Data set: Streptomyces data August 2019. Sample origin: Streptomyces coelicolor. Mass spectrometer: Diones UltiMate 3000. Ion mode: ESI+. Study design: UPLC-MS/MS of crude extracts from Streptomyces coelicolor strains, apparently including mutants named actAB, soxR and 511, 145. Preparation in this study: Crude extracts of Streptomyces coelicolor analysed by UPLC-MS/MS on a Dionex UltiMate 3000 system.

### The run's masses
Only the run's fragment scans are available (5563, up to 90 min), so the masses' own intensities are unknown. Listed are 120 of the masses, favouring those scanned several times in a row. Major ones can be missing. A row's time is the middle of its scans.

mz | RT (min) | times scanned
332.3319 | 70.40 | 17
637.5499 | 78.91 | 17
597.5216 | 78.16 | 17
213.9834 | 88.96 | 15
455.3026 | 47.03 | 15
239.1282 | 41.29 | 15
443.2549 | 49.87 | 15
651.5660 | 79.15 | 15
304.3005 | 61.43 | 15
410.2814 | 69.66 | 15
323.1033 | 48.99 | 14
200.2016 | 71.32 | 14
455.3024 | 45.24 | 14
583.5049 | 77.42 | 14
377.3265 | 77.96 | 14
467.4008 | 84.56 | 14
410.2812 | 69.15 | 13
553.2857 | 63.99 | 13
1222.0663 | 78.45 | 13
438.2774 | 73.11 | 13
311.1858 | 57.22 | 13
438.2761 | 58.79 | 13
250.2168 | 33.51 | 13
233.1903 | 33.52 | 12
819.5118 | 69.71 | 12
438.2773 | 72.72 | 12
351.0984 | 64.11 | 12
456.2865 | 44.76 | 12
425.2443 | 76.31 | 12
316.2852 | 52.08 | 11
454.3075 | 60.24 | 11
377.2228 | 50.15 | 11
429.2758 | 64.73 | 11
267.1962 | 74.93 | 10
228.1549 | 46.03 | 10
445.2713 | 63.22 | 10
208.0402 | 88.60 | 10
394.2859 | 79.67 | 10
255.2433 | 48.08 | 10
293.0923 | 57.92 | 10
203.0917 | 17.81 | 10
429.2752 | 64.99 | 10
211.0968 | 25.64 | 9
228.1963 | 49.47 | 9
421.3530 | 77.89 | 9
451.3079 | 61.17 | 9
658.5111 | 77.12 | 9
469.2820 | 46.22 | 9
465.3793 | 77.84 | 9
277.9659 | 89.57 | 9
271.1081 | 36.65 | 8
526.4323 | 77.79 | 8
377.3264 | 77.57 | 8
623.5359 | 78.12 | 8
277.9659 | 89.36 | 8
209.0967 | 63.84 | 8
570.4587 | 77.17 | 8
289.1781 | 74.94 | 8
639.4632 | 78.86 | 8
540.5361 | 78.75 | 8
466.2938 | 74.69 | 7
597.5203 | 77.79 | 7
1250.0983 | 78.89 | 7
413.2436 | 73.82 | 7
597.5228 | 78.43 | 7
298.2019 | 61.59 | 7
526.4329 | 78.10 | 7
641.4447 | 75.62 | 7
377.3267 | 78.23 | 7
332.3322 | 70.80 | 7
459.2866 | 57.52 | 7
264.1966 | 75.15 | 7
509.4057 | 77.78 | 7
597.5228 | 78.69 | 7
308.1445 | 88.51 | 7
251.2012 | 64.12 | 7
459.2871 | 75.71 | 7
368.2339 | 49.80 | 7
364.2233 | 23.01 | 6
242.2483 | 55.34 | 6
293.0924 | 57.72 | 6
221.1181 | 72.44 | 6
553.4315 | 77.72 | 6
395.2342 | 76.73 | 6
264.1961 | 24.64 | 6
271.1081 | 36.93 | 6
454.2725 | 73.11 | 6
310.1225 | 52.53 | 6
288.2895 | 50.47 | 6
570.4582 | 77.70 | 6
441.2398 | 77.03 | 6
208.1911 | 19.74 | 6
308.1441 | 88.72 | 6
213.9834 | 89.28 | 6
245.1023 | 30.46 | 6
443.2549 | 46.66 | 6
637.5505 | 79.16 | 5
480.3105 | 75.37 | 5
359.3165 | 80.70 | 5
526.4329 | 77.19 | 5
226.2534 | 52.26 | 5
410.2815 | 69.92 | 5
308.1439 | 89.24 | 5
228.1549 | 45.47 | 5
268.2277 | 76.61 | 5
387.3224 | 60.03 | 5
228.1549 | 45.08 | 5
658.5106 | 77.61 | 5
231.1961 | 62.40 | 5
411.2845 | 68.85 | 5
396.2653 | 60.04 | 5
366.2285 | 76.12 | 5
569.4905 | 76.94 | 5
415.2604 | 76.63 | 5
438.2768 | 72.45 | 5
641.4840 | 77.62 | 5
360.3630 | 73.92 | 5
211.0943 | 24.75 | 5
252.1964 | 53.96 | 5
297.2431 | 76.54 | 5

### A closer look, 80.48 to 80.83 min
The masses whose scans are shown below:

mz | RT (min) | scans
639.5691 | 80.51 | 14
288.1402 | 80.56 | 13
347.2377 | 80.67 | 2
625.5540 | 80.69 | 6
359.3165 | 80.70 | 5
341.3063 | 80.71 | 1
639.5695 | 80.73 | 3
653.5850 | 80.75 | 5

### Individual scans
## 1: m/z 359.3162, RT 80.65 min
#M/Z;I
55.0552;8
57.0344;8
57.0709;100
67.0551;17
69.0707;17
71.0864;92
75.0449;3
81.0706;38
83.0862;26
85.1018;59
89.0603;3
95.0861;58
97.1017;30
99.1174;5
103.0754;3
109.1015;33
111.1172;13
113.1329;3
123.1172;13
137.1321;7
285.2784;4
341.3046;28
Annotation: Assigned product ions: 71.0864 C5H11+, 57.0709 C4H9+. MG 18:0, C21H42O4, [M+H]+ (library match). (monoacylglycerol)

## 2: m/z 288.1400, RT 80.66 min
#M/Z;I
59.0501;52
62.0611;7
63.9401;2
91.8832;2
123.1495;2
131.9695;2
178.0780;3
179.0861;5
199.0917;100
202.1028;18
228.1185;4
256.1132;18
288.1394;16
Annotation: Ion C17H19FNO2+, likely [M+H]+ of C17H18FNO2; structure open. Likely class: Benzene and substituted derivatives.

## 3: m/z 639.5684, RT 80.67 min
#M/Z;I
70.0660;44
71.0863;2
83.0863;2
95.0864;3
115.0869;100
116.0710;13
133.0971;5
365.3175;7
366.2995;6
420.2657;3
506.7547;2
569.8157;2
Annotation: Ion C38H75N2O5+, likely [M+H]+ of C38H74N2O5; structure open. Likely class: Carboxylic acids and derivatives.
Possible structures for C38H74N2O5 [M+H]+ (probability): CCCCCCCCCCCCCCCCC(=O)OC(CCCCCCCCCCCCC)CC(=O)NC(CCCN)C(=O)O (in silico) 0.08 | CCCCCCCCCCCCCCCCC(=O)OC(CCCCCCCC)CCCCCCC(=O)NC(CCCN)C(=O)O 0.03 | CC(C)CCCCCCCCCCCCCC(=O)OC(CCCCCCCCCCC(C)C)CC(=O)NC(CCCN)C(=O)O (in silico) 0.03 | other 0.86

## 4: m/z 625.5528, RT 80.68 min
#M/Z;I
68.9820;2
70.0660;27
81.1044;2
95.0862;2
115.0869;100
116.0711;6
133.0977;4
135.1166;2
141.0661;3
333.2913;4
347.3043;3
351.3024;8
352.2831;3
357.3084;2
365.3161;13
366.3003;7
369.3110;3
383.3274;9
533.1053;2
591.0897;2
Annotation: Ion C37H73N2O5+, likely [M+H]+ of C37H72N2O5; structure open. Likely class: Carboxylic acids and derivatives.
Possible structures for C37H72N2O5 [M+H]+ (probability): Ornithine-containing lipid, CC(C)CCCCCCCCCCCC(=O)OC(CCCCCCCCCCCC(C)C)CC(=O)NC(CCCN)C(=O)O 0.19 | CCCCCCCCCCCCCCC(CC(=O)NC(CCCN)C(=O)O)OC(=O)CCCCCCCCCCCC(C)C (in silico) 0.05 | other 0.76

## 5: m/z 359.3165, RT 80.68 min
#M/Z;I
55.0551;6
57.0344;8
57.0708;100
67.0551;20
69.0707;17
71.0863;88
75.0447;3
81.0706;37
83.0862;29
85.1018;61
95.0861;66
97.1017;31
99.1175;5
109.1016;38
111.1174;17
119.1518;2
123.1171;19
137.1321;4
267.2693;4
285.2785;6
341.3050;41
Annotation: Losses: H2O (water) to 341.3050. Lipid MG 18:0 (C21H42O4, [M+H]+), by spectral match. (monoacylglycerol)

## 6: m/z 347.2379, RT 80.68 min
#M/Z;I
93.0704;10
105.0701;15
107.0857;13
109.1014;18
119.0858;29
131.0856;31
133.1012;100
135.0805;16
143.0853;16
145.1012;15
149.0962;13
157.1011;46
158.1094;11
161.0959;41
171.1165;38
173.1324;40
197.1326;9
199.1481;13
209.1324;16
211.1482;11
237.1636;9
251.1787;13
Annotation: Candidate ion formulas, none certain: C25H31O+ 0.89. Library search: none. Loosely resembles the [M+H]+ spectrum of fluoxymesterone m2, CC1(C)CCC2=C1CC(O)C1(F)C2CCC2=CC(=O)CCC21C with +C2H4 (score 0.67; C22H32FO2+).

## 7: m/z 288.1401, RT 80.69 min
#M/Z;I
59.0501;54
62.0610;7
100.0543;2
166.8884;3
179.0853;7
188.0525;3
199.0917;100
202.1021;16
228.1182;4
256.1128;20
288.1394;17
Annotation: Peaks explained: 256.1128 C16H15FNO+, 202.1021 C13H13FN+, 199.0917 C14H12F+, 179.0853 C14H11+, 62.0610 C2H8NO+, 59.0501 C3H7O+. Ion C17H19FNO2+, likely [M+H]+ of C17H18FNO2; structure open. Likely class: Benzene and substituted derivatives.

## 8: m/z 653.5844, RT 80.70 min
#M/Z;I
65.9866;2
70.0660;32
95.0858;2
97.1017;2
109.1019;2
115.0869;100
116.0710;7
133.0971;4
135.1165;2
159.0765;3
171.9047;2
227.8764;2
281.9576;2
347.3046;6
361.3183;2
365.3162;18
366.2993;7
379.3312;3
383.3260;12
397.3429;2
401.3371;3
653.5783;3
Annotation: Ion C39H77N2O5+, likely [M+H]+ of C39H76N2O5; structure open. Likely class: Carboxylic acids and derivatives.
Possible structures for C39H76N2O5 [M+H]+ (probability): CCCCCCCCCCCCCCCCC(=O)OC(CCCCCCCCCCCCCC)CC(=O)NC(CCCN)C(=O)O 0.15 | CC(C)CCCCCCCCCCCCCC(=O)OC(CCCCCCCCCCCC(C)C)CC(=O)NC(CCCN)C(=O)O (in silico) 0.06 | CCCCCCCCCCCCCCCCC(=O)OC(CCCCCCCC)CCCCCCCC(=O)NC(CCCN)C(=O)O 0.03 | other 0.76

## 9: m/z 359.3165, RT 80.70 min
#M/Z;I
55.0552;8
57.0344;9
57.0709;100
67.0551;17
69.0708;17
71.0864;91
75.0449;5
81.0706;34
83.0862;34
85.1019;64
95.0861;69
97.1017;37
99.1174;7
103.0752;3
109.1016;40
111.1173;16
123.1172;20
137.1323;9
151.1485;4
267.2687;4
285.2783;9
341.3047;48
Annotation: Assigned ions: 71.0864 C5H11+, 57.0709 C4H9+. [M+H]+ of MG 18:0, C21H42O4; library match, given at the level the spectrum supports. Branching and the place of the chain on the backbone are not determined. (monoacylglycerol)

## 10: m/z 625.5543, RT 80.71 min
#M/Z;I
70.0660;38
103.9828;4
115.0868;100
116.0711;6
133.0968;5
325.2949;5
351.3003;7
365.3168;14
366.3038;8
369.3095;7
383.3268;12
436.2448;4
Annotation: Ion C37H73N2O5+, likely [M+H]+ of C37H72N2O5; structure open. Likely class: Carboxylic acids and derivatives.
Possible structures for C37H72N2O5 [M+H]+ (probability): Ornithine-containing lipid, CC(C)CCCCCCCCCCCC(=O)OC(CCCCCCCCCCCC(C)C)CC(=O)NC(CCCN)C(=O)O 0.19 | CCCCCCCCCCCCCCC(CC(=O)NC(CCCN)C(=O)O)OC(=O)CCCCCCCCCCCC(C)C (in silico) 0.05 | other 0.76

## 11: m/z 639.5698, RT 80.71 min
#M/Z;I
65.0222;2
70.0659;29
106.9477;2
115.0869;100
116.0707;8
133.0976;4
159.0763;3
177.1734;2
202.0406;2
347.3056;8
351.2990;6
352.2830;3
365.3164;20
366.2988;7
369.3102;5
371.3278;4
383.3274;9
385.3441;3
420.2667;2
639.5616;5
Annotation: Assigned product ions: 115.0869 C5H11N2O+, 70.0659 C4H8N+. Ion C38H75N2O5+, likely [M+H]+ of C38H74N2O5; structure open. Likely class: Carboxylic acids and derivatives.
Possible structures for C38H74N2O5 [M+H]+ (probability): CCCCCCCCCCCCCCCCC(=O)OC(CCCCCCCCCCCCC)CC(=O)NC(CCCN)C(=O)O (in silico) 0.08 | CCCCCCCCCCCCCCCCC(=O)OC(CCCCCCCC)CCCCCCC(=O)NC(CCCN)C(=O)O 0.03 | CC(C)CCCCCCCCCCCCCC(=O)OC(CCCCCCCCCCC(C)C)CC(=O)NC(CCCN)C(=O)O (in silico) 0.03 | other 0.86

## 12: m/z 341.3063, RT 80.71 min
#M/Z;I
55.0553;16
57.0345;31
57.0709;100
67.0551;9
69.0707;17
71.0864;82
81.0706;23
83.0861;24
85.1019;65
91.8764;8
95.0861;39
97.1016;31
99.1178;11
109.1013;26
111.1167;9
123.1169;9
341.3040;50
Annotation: Elutes with scan 1, and together they fit one molecule, C21H42O4, as [M+H]+ there and [M+H-H2O]+ here. Probably MG 18:0, C21H42O4, as [M+H-H2O]+.

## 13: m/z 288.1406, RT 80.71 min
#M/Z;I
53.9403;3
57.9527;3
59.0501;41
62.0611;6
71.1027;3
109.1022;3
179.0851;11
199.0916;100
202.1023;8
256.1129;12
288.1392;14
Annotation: Ion C17H19FNO2+, likely [M+H]+ of C17H18FNO2; structure open. Likely class: Benzene and substituted derivatives.

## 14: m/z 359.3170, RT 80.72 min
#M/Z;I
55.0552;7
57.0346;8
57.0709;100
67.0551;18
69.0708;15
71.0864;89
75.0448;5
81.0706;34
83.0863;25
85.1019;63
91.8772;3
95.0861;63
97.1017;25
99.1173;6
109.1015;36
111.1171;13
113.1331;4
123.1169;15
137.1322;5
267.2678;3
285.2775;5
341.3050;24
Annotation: Assigned product ions: 109.1015 C8H13+, 95.0861 C7H11+, 85.1019 C6H13+, 81.0706 C6H9+, 71.0864 C5H11+, 57.0709 C4H9+. [M+H]+ of MG 18:0, C21H42O4; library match, given at the level the spectrum supports. Compound class: monoacylglycerol.

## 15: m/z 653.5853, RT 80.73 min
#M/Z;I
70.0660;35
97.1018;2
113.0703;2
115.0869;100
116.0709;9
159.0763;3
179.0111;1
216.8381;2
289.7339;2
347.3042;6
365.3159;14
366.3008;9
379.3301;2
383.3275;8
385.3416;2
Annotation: Ion C39H77N2O5+, likely [M+H]+ of C39H76N2O5; structure open. Likely class: Carboxylic acids and derivatives.
Possible structures for C39H76N2O5 [M+H]+ (probability): CCCCCCCCCCCCCCCCC(=O)OC(CCCCCCCCCCCCCC)CC(=O)NC(CCCN)C(=O)O 0.15 | CC(C)CCCCCCCCCCCCCC(=O)OC(CCCCCCCCCCCC(C)C)CC(=O)NC(CCCN)C(=O)O (in silico) 0.06 | CCCCCCCCCCCCCCCCC(=O)OC(CCCCCCCC)CCCCCCCC(=O)NC(CCCN)C(=O)O 0.03 | other 0.76

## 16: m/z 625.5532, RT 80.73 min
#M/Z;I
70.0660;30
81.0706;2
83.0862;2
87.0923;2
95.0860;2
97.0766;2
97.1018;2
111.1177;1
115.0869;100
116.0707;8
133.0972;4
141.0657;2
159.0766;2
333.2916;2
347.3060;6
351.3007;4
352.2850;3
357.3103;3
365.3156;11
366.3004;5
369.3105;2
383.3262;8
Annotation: Ion C37H73N2O5+, likely [M+H]+ of C37H72N2O5; structure open. Likely class: Carboxylic acids and derivatives.
Possible structures for C37H72N2O5 [M+H]+ (probability): Ornithine-containing lipid, CC(C)CCCCCCCCCCCC(=O)OC(CCCCCCCCCCCC(C)C)CC(=O)NC(CCCN)C(=O)O 0.19 | CCCCCCCCCCCCCCC(CC(=O)NC(CCCN)C(=O)O)OC(=O)CCCCCCCCCCCC(C)C (in silico) 0.05 | other 0.76

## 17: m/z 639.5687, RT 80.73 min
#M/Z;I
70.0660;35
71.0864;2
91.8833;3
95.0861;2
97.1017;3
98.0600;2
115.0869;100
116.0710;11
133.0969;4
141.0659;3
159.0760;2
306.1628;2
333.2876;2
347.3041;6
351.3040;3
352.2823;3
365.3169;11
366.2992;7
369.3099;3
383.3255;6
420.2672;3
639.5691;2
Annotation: Ion C38H75N2O5+, likely [M+H]+ of C38H74N2O5; structure open. Likely class: Carboxylic acids and derivatives.
Possible structures for C38H74N2O5 [M+H]+ (probability): CCCCCCCCCCCCCCCCC(=O)OC(CCCCCCCCCCCCC)CC(=O)NC(CCCN)C(=O)O (in silico) 0.08 | CCCCCCCCCCCCCCCCC(=O)OC(CCCCCCCC)CCCCCCC(=O)NC(CCCN)C(=O)O 0.03 | CC(C)CCCCCCCCCCCCCC(=O)OC(CCCCCCCCCCC(C)C)CC(=O)NC(CCCN)C(=O)O (in silico) 0.03 | other 0.86

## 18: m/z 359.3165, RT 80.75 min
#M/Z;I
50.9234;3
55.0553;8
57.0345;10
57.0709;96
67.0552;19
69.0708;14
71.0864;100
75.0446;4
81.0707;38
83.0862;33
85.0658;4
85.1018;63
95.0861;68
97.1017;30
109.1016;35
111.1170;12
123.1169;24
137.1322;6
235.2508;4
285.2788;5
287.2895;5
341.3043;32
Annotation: C21H42O4, seen as [M+H]+: MG 18:0. The spectrum gives chain length, not branching or attachment site. (monoacylglycerol)

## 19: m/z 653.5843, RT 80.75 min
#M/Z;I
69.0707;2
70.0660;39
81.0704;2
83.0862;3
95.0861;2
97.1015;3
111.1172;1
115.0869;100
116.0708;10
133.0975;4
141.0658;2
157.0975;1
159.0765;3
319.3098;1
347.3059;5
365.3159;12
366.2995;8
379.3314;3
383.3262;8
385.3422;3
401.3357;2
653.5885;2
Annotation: Ion C39H77N2O5+, likely [M+H]+ of C39H76N2O5; structure open. Likely class: Carboxylic acids and derivatives.
Possible structures for C39H76N2O5 [M+H]+ (probability): CCCCCCCCCCCCCCCCC(=O)OC(CCCCCCCCCCCCCC)CC(=O)NC(CCCN)C(=O)O 0.15 | CC(C)CCCCCCCCCCCCCC(=O)OC(CCCCCCCCCCCC(C)C)CC(=O)NC(CCCN)C(=O)O (in silico) 0.06 | CCCCCCCCCCCCCCCCC(=O)OC(CCCCCCCC)CCCCCCCC(=O)NC(CCCN)C(=O)O 0.03 | other 0.76

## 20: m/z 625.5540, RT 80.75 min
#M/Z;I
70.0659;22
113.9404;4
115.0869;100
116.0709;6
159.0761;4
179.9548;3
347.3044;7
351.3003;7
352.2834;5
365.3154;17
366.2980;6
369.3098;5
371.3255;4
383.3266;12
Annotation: Assigned product ions: 365.3154 C22H41N2O2+, 115.0869 C5H11N2O+, 70.0659 C4H8N+. Ion C37H73N2O5+, likely [M+H]+ of C37H72N2O5; structure open. Likely class: Carboxylic acids and derivatives.
Possible structures for C37H72N2O5 [M+H]+ (probability): Ornithine-containing lipid, CC(C)CCCCCCCCCCCC(=O)OC(CCCCCCCCCCCC(C)C)CC(=O)NC(CCCN)C(=O)O 0.19 | CCCCCCCCCCCCCCC(CC(=O)NC(CCCN)C(=O)O)OC(=O)CCCCCCCCCCCC(C)C (in silico) 0.05 | other 0.76

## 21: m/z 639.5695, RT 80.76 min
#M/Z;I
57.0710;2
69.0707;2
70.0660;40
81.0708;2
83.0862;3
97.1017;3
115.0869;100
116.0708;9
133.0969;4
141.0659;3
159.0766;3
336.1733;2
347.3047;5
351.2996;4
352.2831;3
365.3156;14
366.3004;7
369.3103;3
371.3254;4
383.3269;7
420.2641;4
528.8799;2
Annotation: Peaks explained: 115.0869 C5H11N2O+, 70.0660 C4H8N+. Ion C38H75N2O5+, likely [M+H]+ of C38H74N2O5; structure open. Likely class: Carboxylic acids and derivatives.
Possible structures for C38H74N2O5 [M+H]+ (probability): CCCCCCCCCCCCCCCCC(=O)OC(CCCCCCCCCCCCC)CC(=O)NC(CCCN)C(=O)O (in silico) 0.08 | CCCCCCCCCCCCCCCCC(=O)OC(CCCCCCCC)CCCCCCC(=O)NC(CCCN)C(=O)O 0.03 | CC(C)CCCCCCCCCCCCCC(=O)OC(CCCCCCCCCCC(C)C)CC(=O)NC(CCCN)C(=O)O (in silico) 0.03 | other 0.86

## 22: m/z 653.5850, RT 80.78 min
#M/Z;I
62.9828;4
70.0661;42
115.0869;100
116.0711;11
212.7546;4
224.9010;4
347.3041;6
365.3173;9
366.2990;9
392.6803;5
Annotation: Assigned product ions: 366.2990 C22H40NO3+, 116.0711 C5H10NO2+, 115.0869 C5H11N2O+, 70.0661 C4H8N+. Ion C39H77N2O5+, likely [M+H]+ of C39H76N2O5; structure open. Likely class: Carboxylic acids and derivatives.
Possible structures for C39H76N2O5 [M+H]+ (probability): CCCCCCCCCCCCCCCCC(=O)OC(CCCCCCCCCCCCCC)CC(=O)NC(CCCN)C(=O)O 0.15 | CC(C)CCCCCCCCCCCCCC(=O)OC(CCCCCCCCCCCC(C)C)CC(=O)NC(CCCN)C(=O)O (in silico) 0.06 | CCCCCCCCCCCCCCCCC(=O)OC(CCCCCCCC)CCCCCCCC(=O)NC(CCCN)C(=O)O 0.03 | other 0.76

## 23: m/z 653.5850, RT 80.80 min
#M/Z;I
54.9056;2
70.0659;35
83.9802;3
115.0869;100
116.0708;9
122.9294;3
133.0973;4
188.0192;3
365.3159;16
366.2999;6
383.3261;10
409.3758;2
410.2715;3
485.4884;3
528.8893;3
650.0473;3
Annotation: Fragment formulas: 365.3159 C22H41N2O2+, 115.0869 C5H11N2O+, 70.0659 C4H8N+. Ion C39H77N2O5+, likely [M+H]+ of C39H76N2O5; structure open. Likely class: Carboxylic acids and derivatives.
Possible structures for C39H76N2O5 [M+H]+ (probability): CCCCCCCCCCCCCCCCC(=O)OC(CCCCCCCCCCCCCC)CC(=O)NC(CCCN)C(=O)O 0.15 | CC(C)CCCCCCCCCCCCCC(=O)OC(CCCCCCCCCCCC(C)C)CC(=O)NC(CCCN)C(=O)O (in silico) 0.06 | CCCCCCCCCCCCCCCCC(=O)OC(CCCCCCCC)CCCCCCCC(=O)NC(CCCN)C(=O)O 0.03 | other 0.76

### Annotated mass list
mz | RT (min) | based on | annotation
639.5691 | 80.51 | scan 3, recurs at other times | probably C38H74N2O5 [M+H]+ (perhaps background, or a peak's tail)
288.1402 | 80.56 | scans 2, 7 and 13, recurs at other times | probably C17H18FNO2 [M+H]+ (perhaps background, or a peak's tail)
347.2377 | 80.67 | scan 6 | unassigned
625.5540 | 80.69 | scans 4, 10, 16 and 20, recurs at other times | probably C37H72N2O5 [M+H]+ (perhaps background, or a peak's tail)
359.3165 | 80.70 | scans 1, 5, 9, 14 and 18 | putatively MG 18:0, C21H42O4 [M+H]+
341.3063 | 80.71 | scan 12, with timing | probably [M+H-H2O]+ of the molecule that gives 359.3165 (putatively MG 18:0)
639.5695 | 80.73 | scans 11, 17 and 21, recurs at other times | probably C38H74N2O5 [M+H]+ (perhaps background, or a peak's tail)
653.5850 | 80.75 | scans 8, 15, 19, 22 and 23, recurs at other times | probably C39H76N2O5 [M+H]+ (perhaps background, or a peak's tail)

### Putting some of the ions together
- At 80.70 min, 2 masses probably come from one molecule, putatively MG 18:0 (C21H42O4): 359.3165 [M+H]+ and 341.3063 [M+H-H2O]+.